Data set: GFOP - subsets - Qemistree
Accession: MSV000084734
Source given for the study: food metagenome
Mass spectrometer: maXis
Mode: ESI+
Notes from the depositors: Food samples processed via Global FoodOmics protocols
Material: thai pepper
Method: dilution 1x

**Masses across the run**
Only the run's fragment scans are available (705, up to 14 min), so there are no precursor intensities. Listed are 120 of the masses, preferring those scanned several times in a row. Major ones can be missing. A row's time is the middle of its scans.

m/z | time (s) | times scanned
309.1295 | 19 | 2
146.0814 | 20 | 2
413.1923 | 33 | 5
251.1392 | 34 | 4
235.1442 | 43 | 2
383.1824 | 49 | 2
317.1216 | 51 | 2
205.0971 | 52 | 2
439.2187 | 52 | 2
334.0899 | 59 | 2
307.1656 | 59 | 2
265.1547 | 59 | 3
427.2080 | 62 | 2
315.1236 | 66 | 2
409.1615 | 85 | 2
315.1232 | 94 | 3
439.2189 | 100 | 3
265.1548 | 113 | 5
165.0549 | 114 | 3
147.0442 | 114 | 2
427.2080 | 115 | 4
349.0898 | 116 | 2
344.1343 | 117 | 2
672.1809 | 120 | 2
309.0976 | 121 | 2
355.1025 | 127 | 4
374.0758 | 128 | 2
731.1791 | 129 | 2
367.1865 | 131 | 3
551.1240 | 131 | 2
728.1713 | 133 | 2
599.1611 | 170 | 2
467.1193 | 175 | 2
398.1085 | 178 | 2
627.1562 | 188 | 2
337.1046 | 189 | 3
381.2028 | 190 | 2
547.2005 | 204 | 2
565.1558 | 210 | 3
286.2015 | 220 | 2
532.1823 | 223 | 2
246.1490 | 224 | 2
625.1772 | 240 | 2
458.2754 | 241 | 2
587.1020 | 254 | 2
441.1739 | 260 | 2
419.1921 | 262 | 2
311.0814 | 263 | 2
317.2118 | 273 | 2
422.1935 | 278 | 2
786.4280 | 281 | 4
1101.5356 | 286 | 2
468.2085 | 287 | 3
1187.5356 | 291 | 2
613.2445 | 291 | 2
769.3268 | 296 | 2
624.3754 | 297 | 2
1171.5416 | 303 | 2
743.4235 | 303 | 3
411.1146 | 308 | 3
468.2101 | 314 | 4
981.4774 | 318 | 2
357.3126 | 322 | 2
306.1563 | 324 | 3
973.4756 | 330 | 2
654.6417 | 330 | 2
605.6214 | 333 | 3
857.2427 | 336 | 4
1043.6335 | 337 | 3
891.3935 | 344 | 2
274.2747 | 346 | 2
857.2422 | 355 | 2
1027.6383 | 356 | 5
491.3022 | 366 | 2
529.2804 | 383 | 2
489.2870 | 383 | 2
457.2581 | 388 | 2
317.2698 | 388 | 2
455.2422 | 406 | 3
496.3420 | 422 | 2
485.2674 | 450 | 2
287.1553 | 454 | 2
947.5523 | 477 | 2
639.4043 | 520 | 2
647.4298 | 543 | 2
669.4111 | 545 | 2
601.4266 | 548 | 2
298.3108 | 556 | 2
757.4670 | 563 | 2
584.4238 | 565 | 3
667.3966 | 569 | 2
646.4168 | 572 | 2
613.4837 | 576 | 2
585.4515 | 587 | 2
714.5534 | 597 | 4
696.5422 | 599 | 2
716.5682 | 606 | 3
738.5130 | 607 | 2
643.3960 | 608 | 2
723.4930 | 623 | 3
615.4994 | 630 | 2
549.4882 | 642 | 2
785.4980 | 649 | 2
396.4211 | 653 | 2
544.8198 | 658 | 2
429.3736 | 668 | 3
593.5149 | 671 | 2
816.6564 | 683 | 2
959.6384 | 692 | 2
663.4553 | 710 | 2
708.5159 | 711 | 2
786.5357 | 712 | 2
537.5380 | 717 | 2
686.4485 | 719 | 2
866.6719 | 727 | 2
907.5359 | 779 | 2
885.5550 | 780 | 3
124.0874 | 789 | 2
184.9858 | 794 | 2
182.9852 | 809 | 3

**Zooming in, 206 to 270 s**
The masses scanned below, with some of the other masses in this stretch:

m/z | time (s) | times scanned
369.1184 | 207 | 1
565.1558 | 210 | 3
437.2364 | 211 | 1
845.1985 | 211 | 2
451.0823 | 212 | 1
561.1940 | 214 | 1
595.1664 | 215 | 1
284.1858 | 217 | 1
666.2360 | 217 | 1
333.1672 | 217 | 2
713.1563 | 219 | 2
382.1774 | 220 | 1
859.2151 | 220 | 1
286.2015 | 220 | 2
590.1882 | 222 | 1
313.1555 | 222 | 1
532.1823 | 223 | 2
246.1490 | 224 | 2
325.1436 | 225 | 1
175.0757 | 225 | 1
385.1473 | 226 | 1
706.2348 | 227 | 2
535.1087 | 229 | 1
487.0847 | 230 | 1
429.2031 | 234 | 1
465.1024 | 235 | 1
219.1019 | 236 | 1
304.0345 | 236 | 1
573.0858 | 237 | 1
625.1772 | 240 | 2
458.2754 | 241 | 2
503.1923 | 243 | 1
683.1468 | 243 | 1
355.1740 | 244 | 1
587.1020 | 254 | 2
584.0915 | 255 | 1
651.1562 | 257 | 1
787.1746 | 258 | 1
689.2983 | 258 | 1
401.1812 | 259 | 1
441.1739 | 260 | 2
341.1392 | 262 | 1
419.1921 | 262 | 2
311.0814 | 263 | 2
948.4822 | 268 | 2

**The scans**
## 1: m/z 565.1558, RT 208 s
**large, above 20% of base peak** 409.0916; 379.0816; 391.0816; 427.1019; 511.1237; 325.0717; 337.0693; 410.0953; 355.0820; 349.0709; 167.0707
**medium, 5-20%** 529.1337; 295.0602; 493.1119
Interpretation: Ion formula C26H29O14+; adduct and structure open.

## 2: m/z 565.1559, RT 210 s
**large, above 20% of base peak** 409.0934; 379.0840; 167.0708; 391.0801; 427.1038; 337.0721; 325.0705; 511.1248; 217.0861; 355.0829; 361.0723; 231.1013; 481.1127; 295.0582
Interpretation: Ion formula C26H29O14+; adduct and structure open. Estimated probability 1.00. Class: Flavonoids.
Peak assignments: 511.1248 = C26H23O11+; 481.1127 = C25H21O10+; 427.1038 = C22H19O9+; 355.0829 = C19H15O7+; 337.0721 = C19H13O6+; 325.0705 = C18H13O6+; 231.1013 = C14H15O3+; 217.0861 = C13H13O3+; 167.0708 = C9H11O3+

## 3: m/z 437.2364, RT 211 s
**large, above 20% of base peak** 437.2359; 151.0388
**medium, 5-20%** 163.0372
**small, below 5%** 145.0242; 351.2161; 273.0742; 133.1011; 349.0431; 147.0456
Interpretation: [M+Na]+ of C18H38O10; best candidate, uncertain: Nonaethylene glycol, OCCOCCOCCOCCOCCOCCOCCOCCOCCO. Another ion of the same compound would help confirm this. Estimated probability 0.59.
Peak assignments: 437.2359 = C18H38NaO10+ precursor; 151.0388 = C8H7O3+; 133.1011 = C10H13+

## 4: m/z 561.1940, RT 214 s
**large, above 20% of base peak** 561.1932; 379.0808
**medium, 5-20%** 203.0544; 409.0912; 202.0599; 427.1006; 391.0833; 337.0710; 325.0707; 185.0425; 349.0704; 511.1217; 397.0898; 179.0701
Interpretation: Ion formula C26H34NaO12+; adduct and structure open.

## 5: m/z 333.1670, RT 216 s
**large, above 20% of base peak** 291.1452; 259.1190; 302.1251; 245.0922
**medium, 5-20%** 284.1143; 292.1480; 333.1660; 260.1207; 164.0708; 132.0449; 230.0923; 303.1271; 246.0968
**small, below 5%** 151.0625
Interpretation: Likely formula C15H20N6O3 ([M+H]+, ion C15H21N6O3+). Estimated probability 0.71.
Peak assignments: 333.1660 = C15H21N6O3+ precursor; 302.1251 = C14H16N5O3+; 291.1452 = C14H19N4O3+; 284.1143 = C14H14N5O2+; 259.1190 = C13H15N4O2+; 245.0922 = C13H13N2O3+; 230.0923 = C12H12N3O2+; 164.0708 = C9H10NO2+; 151.0625 = C6H7N4O+; 132.0449 = C8H6NO+

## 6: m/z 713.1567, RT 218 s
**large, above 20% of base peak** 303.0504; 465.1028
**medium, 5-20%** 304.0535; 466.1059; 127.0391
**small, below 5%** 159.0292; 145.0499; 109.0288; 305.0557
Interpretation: Tentatively O=C(O)CC(=O)OCC1OC(Oc2c(-c3ccc(OC4OC(CO)C(O)C(O)C4O)c(O)c3)oc3cc(O)cc(O)c3c2=O)C(O)C(O)C1O or a related isomer (C30H32O20, [M+H]+). Estimated probability 0.53. Class: Flavonoids.
Peak assignments: 465.1028 = C21H21O12+; 303.0504 = C15H11O7+; 127.0391 = C6H7O3+
Structure candidates for C30H32O20 [M+H]+, most likely first: O=C(O)CC(=O)OCC1OC(Oc2c(-c3ccc(OC4OC(CO)C(O)C(O)C4O)c(O)c3)oc3cc(O)cc(O)c3c2=O)C(O)C(O)C1O, p=0.13; not listed, p=0.87

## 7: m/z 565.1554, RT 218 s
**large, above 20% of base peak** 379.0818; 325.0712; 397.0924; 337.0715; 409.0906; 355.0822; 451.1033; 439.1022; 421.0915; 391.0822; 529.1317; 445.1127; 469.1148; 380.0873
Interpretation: Ion formula C26H29O14+; adduct and structure open. Estimated probability 1.00. Class: Flavonoids.
Peak assignments: 469.1148 = C24H21O10+; 451.1033 = C24H19O9+; 445.1127 = C22H21O10+; 439.1022 = C23H19O9+; 421.0915 = C23H17O8+; 397.0924 = C21H17O8+; 355.0822 = C19H15O7+; 337.0715 = C19H13O6+; 325.0712 = C18H13O6+

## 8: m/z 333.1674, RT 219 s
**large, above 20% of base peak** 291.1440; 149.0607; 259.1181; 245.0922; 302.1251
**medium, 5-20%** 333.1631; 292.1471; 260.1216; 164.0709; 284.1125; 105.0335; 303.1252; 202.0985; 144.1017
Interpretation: Ion formula probably C15H21N6O3+. Estimated probability 0.71.
Peak assignments: 302.1251 = C14H16N5O3+; 259.1181 = C13H15N4O2+; 245.0922 = C13H13N2O3+; 202.0985 = C11H12N3O+; 164.0709 = C9H10NO2+; 149.0607 = C9H9O2+; 144.1017 = C7H14NO2+; 105.0335 = C7H5O+

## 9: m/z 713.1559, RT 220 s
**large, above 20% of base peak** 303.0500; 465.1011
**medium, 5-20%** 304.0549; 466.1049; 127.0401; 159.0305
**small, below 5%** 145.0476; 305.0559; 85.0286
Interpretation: Tentatively O=C(O)CC(=O)OCC1OC(Oc2c(-c3ccc(OC4OC(CO)C(O)C(O)C4O)c(O)c3)oc3cc(O)cc(O)c3c2=O)C(O)C(O)C1O or a related isomer (C30H32O20, [M+H]+). Estimated probability 0.53. Class: Flavonoids.
Peak assignments: 303.0500 = C15H11O7+; 127.0401 = C6H7O3+
Structure candidates for C30H32O20 [M+H]+, most likely first: O=C(O)CC(=O)OCC1OC(Oc2c(-c3ccc(OC4OC(CO)C(O)C(O)C4O)c(O)c3)oc3cc(O)cc(O)c3c2=O)C(O)C(O)C1O, p=0.13; not listed, p=0.87

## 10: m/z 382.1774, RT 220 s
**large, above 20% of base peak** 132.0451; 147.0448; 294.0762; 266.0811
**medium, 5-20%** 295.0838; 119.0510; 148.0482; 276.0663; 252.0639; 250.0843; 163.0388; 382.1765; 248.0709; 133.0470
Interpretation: Formula candidates: C21H24N3O4+, score 0.42.

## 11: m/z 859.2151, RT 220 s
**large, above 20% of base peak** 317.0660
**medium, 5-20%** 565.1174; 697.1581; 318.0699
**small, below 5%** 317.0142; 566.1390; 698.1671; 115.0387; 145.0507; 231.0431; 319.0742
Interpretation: Likely formula C36H42O24 ([M+H]+, ion C36H43O24+). Estimated probability 0.81. Class: Flavonoids.
Peak assignments: 565.1174 = C25H25O15+; 317.0660 = C16H13O7+; 317.0142 = C11H9O11+

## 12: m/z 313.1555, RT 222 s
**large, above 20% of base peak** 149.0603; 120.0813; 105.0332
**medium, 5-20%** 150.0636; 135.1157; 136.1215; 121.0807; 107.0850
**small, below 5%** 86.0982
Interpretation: Tentatively Phe-Phe, NC(Cc1ccccc1)C(=O)NC(Cc1ccccc1)C(=O)O or a related isomer (C18H20N2O3, [M+H]+). Estimated probability 0.63. Class: Carboxylic acids and derivatives.
Peak assignments: 149.0603 = C9H9O2+; 120.0813 = C8H10N+; 107.0850 = C8H11+; 105.0332 = C7H5O+

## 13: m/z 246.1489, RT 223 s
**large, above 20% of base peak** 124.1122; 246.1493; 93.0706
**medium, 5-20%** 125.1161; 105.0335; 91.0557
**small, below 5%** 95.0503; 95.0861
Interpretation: [M+H]+ of C15H19NO2; best candidate, uncertain: 3beta-Benzoyloxytropane, CN1C2CCC1CC(OC(=O)c1ccccc1)C2. Estimated probability 0.65. Class: Benzene and substituted derivatives.
Peak assignments: 246.1493 = C15H20NO2+ precursor; 124.1122 = C8H14N+; 105.0335 = C7H5O+; 93.0706 = C7H9+
Structure candidates for C15H19NO2 [M+H]+, most likely first: 3beta-Benzoyloxytropane, CN1C2CCC1CC(OC(=O)c1ccccc1)C2, p=0.65; not listed, p=0.35

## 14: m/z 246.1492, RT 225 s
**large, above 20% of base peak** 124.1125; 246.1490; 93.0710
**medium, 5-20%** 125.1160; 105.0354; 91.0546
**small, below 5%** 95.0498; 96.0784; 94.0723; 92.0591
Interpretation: Formula candidates: C15H20NO2+, score 0.78. Top candidate: [M+H]+ of C15H19NO2. Under C15H20NO2+: assigned product ions: 124.1125 C8H14N+, 95.0498 C6H7O+, 93.0710 C7H9+, 91.0546 C7H7+.

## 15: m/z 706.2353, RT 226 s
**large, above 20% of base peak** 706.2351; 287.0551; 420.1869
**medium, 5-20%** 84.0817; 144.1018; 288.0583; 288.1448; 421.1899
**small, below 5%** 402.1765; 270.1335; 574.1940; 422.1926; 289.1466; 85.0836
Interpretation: Likely formula C33H39NO16 ([M+H]+, ion C33H40NO16+). Estimated probability 0.85. Class: Flavonoids.
Peak assignments: 706.2351 = C33H40NO16+ precursor; 574.1940 = C28H32NO12+; 420.1869 = C18H30NO10+; 402.1765 = C18H28NO9+; 288.1448 = C13H22NO6+; 287.0551 = C15H11O6+; 270.1335 = C13H20NO5+; 144.1018 = C7H14NO2+; 84.0817 = C5H10N+

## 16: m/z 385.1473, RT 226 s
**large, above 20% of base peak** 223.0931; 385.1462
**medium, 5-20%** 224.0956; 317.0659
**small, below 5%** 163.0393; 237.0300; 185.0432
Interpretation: Ion formula C16H26NaO9+; adduct and structure open. A better scan would help confirm this.

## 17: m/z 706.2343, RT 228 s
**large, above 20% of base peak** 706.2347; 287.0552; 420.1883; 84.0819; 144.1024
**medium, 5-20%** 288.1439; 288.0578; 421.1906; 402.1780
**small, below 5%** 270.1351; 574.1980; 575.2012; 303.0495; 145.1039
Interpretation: Likely formula C33H39NO16 ([M+H]+, ion C33H40NO16+). Estimated probability 0.85. Class: Flavonoids.
Peak assignments: 706.2347 = C33H40NO16+ precursor; 420.1883 = C18H30NO10+; 402.1780 = C18H28NO9+; 288.1439 = C13H22NO6+; 287.0552 = C15H11O6+; 270.1351 = C13H20NO5+; 144.1024 = C7H14NO2+; 84.0819 = C5H10N+

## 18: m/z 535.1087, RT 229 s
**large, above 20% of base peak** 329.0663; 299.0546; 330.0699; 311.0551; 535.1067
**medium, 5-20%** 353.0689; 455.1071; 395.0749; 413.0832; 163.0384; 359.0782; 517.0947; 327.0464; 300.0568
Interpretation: Tentatively O=C(O)CC(=O)OC1C(c2c(O)cc(O)c3c(=O)cc(-c4ccc(O)c(O)c4)oc23)OC(CO)C(O)C1O or a related isomer (C24H22O14, [M+H]+). Estimated probability 0.50.
Peak assignments: 535.1067 = C24H23O14+ precursor; 395.0749 = C21H15O8+; 359.0782 = C18H15O8+; 329.0663 = C17H13O7+; 311.0551 = C17H11O6+; 299.0546 = C16H11O6+; 163.0384 = C9H7O3+
Structure candidates for C24H22O14 [M+H]+, most likely first: O=C(O)CC(=O)OC1C(c2c(O)cc(O)c3c(=O)cc(-c4ccc(O)c(O)c4)oc23)OC(CO)C(O)C1O, p=0.35; O=C(O)CC(=O)OCC1OC(c2c(O)cc3oc(-c4ccc(O)c(O)c4)cc(=O)c3c2O)C(O)C(O)C1O, p=0.10; O=C(O)CC(=O)OC1C(c2c(O)cc3oc(-c4ccc(O)c(O)c4)cc(=O)c3c2O)OC(CO)C(O)C1O (in silico), p=0.03; not listed, p=0.52

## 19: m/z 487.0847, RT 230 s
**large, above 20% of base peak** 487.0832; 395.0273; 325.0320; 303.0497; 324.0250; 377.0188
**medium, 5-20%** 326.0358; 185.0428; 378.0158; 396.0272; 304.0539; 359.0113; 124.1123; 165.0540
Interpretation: Ion formula C21H20NaO12+; adduct and structure open.

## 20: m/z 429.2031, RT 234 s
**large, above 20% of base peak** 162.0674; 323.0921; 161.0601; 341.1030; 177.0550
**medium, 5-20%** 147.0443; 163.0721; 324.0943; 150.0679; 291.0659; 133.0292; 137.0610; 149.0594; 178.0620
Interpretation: Ion formula probably C23H29N2O6+. Estimated probability 0.51.
Peak assignments: 341.1030 = C19H17O6+; 177.0550 = C10H9O3+; 162.0674 = C10H10O2+•; 161.0601 = C10H9O2+; 150.0679 = C9H10O2+•; 149.0594 = C9H9O2+; 147.0443 = C9H7O2+; 133.0292 = C8H5O2+

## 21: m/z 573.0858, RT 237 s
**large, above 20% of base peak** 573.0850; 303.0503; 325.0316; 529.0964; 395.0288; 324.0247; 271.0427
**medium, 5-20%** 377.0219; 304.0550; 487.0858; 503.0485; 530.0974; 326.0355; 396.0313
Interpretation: [M+Na]+ of C24H22O15; probably Quercetin 3-O-malonylglucoside, O=C(O)CC(=O)OCC1OC(Oc2c(-c3ccc(O)c(O)c3)oc3cc(O)cc(O)c3c2=O)C(O)C(O)C1O or a near isomer. Estimated probability 0.88. Class: Flavonoids.
Peak assignments: 573.0850 = C24H22NaO15+ precursor; 529.0964 = C23H22NaO13+; 503.0485 = C22H15O14+; 487.0858 = C21H20NaO12+; 325.0316 = C15H10NaO7+; 324.0247 = C15H9NaO7+•; 303.0503 = C15H11O7+; 271.0427 = C9H12NaO8+

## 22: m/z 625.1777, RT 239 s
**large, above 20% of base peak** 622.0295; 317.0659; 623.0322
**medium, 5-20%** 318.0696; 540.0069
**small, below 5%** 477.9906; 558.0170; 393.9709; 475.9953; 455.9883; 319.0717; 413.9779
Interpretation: Ion formula C28H33O16+; adduct and structure open. Some main peaks are unassigned, so the spectrum may be mixed.

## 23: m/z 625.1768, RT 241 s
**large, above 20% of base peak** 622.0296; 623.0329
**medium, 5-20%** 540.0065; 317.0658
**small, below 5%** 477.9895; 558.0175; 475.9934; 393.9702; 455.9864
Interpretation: Ion formula C28H33O16+; adduct and structure open. Some main peaks are unassigned, so the spectrum may be mixed.

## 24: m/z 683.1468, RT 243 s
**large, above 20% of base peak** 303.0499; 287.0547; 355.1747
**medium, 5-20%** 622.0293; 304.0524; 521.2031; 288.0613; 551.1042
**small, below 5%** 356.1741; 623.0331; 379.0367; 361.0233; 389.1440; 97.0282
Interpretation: Likely formula C29H30O19 ([M+H]+, ion C29H31O19+). Estimated probability 0.84. Class: Flavonoids.
Peak assignments: 551.1042 = C24H23O15+; 303.0499 = C15H11O7+; 287.0547 = C15H11O6+

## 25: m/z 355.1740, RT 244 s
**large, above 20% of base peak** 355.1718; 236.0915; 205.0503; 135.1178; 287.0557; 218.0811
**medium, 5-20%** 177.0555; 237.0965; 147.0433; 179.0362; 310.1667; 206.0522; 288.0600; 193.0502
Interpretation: Ion formula probably C16H28NaO7+. Another ion of the same compound would help confirm this. Some main peaks are unassigned, so the spectrum may be mixed.

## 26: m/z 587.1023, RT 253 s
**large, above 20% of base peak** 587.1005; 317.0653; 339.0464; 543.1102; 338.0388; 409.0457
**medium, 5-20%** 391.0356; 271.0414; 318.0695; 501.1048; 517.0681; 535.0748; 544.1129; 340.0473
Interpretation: Likely formula C25H24O15 ([M+Na]+, ion C25H24NaO15+). Estimated probability 0.97. Class: Flavonoids.
Peak assignments: 587.1005 = C25H24NaO15+ precursor; 543.1102 = C24H24NaO13+; 535.0748 = C23H19O15+; 501.1048 = C24H21O12+; 339.0464 = C16H12NaO7+; 338.0388 = C16H11NaO7+•; 317.0653 = C16H13O7+
Structure candidates for C25H24O15 [M+Na]+, most likely first: Isorhamnetin 3-(6''-malonylglucoside), COc1cc(-c2oc3cc(O)cc(O)c3c(=O)c2OC2OC(COC(=O)CC(=O)O)C(O)C(O)C2O)ccc1O, p=0.24; COc1cc(O)c2c(=O)c(OC3OC(COC(=O)CC(=O)O)C(O)C(O)C3O)c(-c3ccc(O)c(O)c3)oc2c1 (in silico), p=0.12; not listed, p=0.64

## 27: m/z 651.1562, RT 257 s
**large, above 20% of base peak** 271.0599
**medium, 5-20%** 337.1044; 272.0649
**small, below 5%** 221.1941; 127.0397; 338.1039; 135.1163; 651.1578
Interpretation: Ion formula C29H31O17+; adduct and structure open. A better scan would help confirm this. Estimated probability 0.93.
Peak assignments: 651.1578 = C29H31O17+ precursor; 271.0599 = C15H11O5+
Structure candidates for C29H30O17 [M+H]+, most likely first: CC(=O)OCC1OC(Oc2cc(O)c3c(=O)c(-c4ccc(O)cc4)coc3c2)C(O)C(O)C1OC1OC(C(=O)O)C(O)C(O)C1O (in silico), p=0.08; Malonylapiin, O=C(O)CC(=O)OCC1OC(Oc2cc(O)c3c(=O)cc(-c4ccc(O)cc4)oc3c2)C(OC2OCC(O)(CO)C2O)C(O)C1O, p=0.04; not listed, p=0.88

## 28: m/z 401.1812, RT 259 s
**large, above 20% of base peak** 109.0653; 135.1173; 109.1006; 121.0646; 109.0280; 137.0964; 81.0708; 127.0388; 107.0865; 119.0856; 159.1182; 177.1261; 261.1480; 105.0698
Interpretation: Ion formula C19H29O9+; adduct and structure open. Estimated probability 0.92.
Peak assignments: 261.1480 = C16H21O3+; 137.0964 = C9H13O+; 135.1173 = C10H15+; 127.0388 = C6H7O3+; 121.0646 = C8H9O+; 119.0856 = C9H11+; 109.1006 = C8H13+; 109.0653 = C7H9O+; 109.0280 = C6H5O2+; 107.0865 = C8H11+; 105.0698 = C8H9+; 81.0708 = C6H9+

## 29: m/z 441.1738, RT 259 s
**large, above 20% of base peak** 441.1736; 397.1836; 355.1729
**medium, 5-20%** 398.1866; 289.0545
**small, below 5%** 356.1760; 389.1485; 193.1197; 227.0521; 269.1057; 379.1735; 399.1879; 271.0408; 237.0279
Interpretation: Likely formula C19H30O10 ([M+Na]+, ion C19H30NaO10+). Estimated probability 0.92.
Peak assignments: 441.1736 = C19H30NaO10+ precursor; 397.1836 = C18H30NaO8+; 355.1729 = C16H28NaO7+; 193.1197 = C10H18NaO2+

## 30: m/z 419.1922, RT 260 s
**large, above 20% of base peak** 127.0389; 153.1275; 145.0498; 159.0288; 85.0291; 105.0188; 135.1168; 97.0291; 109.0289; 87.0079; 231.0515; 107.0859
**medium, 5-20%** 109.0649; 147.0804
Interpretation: Comes out with scan 29, and together they fit one molecule, C19H30O10, as [M+Na]+ there and [M+H]+ here. The ion is then C19H31O10+.
Peak assignments: 159.0288 = C6H7O5+; 153.1275 = C10H17O+; 147.0804 = C10H11O+; 145.0498 = C6H9O4+; 135.1168 = C10H15+; 127.0389 = C6H7O3+; 109.0649 = C7H9O+; 109.0289 = C6H5O2+; 107.0859 = C8H11+; 105.0188 = C3H5O4+; 97.0291 = C5H5O2+; 87.0079 = C3H3O3+; 85.0291 = C4H5O2+
Structure candidates for C19H30O10 [M+H]+, most likely first: CC(C)C1=CC(OC2OC(COC(=O)CC(=O)O)C(O)C(O)C2O)C(C)(O)CC1, p=0.13; CC(C)C1=C(OC2OC(COC(=O)CC(=O)O)C(O)C(O)C2O)CC(C)(O)CC1, p=0.05; not listed, p=0.82

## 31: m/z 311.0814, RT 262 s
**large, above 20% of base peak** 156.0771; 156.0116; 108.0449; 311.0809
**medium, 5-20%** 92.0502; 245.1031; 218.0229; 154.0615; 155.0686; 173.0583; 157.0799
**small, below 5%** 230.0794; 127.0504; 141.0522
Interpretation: [M+H]+ of C12H14N4O4S, probably Sulfadimethoxine, COc1cc(NS(=O)(=O)c2ccc(N)cc2)nc(OC)n1. Estimated probability 0.79. Class: Benzene and substituted derivatives.
Peak assignments: 311.0809 = C12H15N4O4S+ precursor; 245.1031 = C12H13N4O2+; 218.0229 = C6H8N3O4S+ (piece *S(=O)(=O)Nc1cc(OC)nc(OC)n1); 156.0771 = C6H10N3O2+ (piece *Nc1cc(OC)nc(OC)n1); 156.0116 = C6H6NO2S+ (piece *S(=O)(=O)c1ccc(N)cc1); 154.0615 = C6H8N3O2+ (piece *Nc1cc(OC)nc(OC)n1); 127.0504 = C5H7N2O2+; 108.0449 = C6H6NO+; 92.0502 = C6H6N+ (piece *c1ccc(N)cc1)
Structure candidates for C12H14N4O4S [M+H]+, most likely first: Sulfadimethoxine, COc1cc(NS(=O)(=O)c2ccc(N)cc2)nc(OC)n1, p=0.79; sulphamoprine, COc1cc(OC)nc(NS(=O)(=O)c2ccc(N)cc2)n1, p=0.09; Sulfadoxine, COc1ncnc(NS(=O)(=O)c2ccc(N)cc2)c1OC, p=0.05; not listed, p=0.07

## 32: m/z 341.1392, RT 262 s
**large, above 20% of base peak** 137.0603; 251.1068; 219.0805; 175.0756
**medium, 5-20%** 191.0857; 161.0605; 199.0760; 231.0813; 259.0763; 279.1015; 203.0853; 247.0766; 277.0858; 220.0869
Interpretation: Ion formula C20H21O5+; adduct and structure open. Estimated probability 1.00.
Peak assignments: 279.1015 = C18H15O3+; 277.0858 = C18H13O3+; 259.0763 = C18H11O2+; 251.1068 = C17H15O2+; 247.0766 = C17H11O2+; 231.0813 = C17H11O+; 219.0805 = C16H11O+; 203.0853 = C16H11+; 199.0760 = C13H11O2+; 191.0857 = C15H11+; 175.0756 = C11H11O2+; 161.0605 = C10H9O2+; 137.0603 = C8H9O2+

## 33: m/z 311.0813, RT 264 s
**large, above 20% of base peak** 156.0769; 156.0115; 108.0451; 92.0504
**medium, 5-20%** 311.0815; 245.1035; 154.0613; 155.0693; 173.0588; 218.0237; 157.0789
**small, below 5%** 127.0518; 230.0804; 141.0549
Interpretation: [M+H]+ of C12H14N4O4S, probably Sulfadimethoxine, COc1cc(NS(=O)(=O)c2ccc(N)cc2)nc(OC)n1. Estimated probability 0.79. Class: Benzene and substituted derivatives.
Peak assignments: 311.0815 = C12H15N4O4S+ precursor; 245.1035 = C12H13N4O2+; 218.0237 = C6H8N3O4S+ (piece *S(=O)(=O)Nc1cc(OC)nc(OC)n1); 156.0769 = C6H10N3O2+ (piece *Nc1cc(OC)nc(OC)n1); 156.0115 = C6H6NO2S+ (piece *S(=O)(=O)c1ccc(N)cc1); 155.0693 = C6H9N3O2+•; 154.0613 = C6H8N3O2+ (piece *Nc1cc(OC)nc(OC)n1); 108.0451 = C6H6NO+; 92.0504 = C6H6N+ (piece *c1ccc(N)cc1)
Structure candidates for C12H14N4O4S [M+H]+, most likely first: Sulfadimethoxine, COc1cc(NS(=O)(=O)c2ccc(N)cc2)nc(OC)n1, p=0.79; sulphamoprine, COc1cc(OC)nc(NS(=O)(=O)c2ccc(N)cc2)n1, p=0.09; Sulfadoxine, COc1ncnc(NS(=O)(=O)c2ccc(N)cc2)c1OC, p=0.05; not listed, p=0.07

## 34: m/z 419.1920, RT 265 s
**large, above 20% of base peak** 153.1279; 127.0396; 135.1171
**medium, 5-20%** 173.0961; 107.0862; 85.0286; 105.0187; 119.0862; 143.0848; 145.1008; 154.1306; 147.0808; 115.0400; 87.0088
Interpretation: Comes out with scan 29, and the two masses fit one molecule, C19H30O10, as [M+Na]+ there and [M+H]+ here. The ion is then C19H31O10+.
Peak assignments: 173.0961 = C12H13O+; 153.1279 = C10H17O+; 147.0808 = C10H11O+; 145.1008 = C11H13+; 143.0848 = C11H11+; 135.1171 = C10H15+; 127.0396 = C6H7O3+; 119.0862 = C9H11+; 115.0400 = C5H7O3+; 107.0862 = C8H11+; 105.0187 = C3H5O4+; 87.0088 = C3H3O3+; 85.0286 = C4H5O2+
Structure candidates for C19H30O10 [M+H]+, most likely first: CC(C)C1=CC(OC2OC(COC(=O)CC(=O)O)C(O)C(O)C2O)C(C)(O)CC1, p=0.13; CC(C)C1=C(OC2OC(COC(=O)CC(=O)O)C(O)C(O)C2O)CC(C)(O)CC1, p=0.05; not listed, p=0.82

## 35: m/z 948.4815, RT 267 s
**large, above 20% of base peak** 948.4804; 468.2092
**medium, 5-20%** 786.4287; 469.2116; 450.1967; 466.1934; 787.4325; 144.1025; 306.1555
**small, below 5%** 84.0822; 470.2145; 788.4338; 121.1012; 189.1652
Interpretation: Precursor loses C6H10O5 to 786.4287. Low-mass fragments fit 144.1025 C7H14NO2+.

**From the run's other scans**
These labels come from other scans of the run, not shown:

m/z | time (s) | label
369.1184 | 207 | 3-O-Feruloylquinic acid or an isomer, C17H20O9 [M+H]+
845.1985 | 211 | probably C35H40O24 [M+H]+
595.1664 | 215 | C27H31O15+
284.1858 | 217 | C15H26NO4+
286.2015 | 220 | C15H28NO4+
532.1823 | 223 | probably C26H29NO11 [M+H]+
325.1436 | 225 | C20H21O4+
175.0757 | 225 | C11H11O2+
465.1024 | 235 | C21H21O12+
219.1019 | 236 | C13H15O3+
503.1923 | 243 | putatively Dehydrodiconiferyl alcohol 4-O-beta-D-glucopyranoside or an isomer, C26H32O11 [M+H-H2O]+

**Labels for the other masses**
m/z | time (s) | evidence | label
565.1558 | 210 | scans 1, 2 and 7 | probably C26H29O14+
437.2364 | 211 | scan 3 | tentatively Nonaethylene glycol, C18H38O10 [M+Na]+, usually a lab contaminant
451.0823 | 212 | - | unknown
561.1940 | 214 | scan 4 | probably C26H34NaO12+
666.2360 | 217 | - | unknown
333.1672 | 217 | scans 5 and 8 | probably C15H20N6O3 [M+H]+
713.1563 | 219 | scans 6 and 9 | tentatively O=C(O)CC(=O)OCC1OC(Oc2c(-c3ccc(OC4OC(CO)C(O)C(O)C4O)c(O)c3)oc3cc(O)cc(O)c3c2=O)C(O)C(O)C1O or an isomer, C30H32O20 [M+H]+
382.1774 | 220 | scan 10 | unknown
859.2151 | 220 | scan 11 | probably C36H42O24 [M+H]+
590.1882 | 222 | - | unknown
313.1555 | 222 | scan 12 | tentatively Phe-Phe or an isomer, C18H20N2O3 [M+H]+
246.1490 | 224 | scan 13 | tentatively 3beta-Benzoyloxytropane, C15H19NO2 [M+H]+
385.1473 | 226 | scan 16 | probably C16H26NaO9+
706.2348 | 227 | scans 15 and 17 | probably C33H39NO16 [M+H]+
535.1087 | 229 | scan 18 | tentatively O=C(O)CC(=O)OC1C(c2c(O)cc(O)c3c(=O)cc(-c4ccc(O)c(O)c4)oc23)OC(CO)C(O)C1O or an isomer, C24H22O14 [M+H]+
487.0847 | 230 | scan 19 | probably C21H20NaO12+
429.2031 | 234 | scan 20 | tentatively C23H29N2O6+
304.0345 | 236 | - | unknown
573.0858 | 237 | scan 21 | likely Quercetin 3-O-malonylglucoside or an isomer, C24H22O15 [M+Na]+
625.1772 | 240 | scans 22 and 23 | probably C28H33O16+ (the spectrum may be mixed)
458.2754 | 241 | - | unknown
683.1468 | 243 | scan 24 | probably C29H30O19 [M+H]+
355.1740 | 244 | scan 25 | tentatively C16H28NaO7+ (the spectrum may be mixed)
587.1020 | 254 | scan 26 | probably C25H24O15 [M+Na]+
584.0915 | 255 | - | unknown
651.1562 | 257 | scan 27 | probably C29H31O17+
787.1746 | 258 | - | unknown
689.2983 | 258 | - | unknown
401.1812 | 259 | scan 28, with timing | probably [M+H-H2O]+ of the molecule that gives 419.1921 (C19H30O10)
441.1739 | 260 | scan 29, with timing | probably [M+Na]+ of the molecule that gives 419.1921 (C19H30O10)
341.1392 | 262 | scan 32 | C20H21O5+
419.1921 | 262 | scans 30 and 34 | probably C19H30O10 [M+H]+
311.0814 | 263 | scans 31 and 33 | likely Sulfadimethoxine, C12H14N4O4S [M+H]+, often an added standard
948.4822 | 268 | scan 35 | unknown

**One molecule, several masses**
- At 262 s, 3 masses probably come from one molecule, C19H30O10: 419.1921 [M+H]+, 441.1739 [M+Na]+ and 401.1812 [M+H-H2O]+.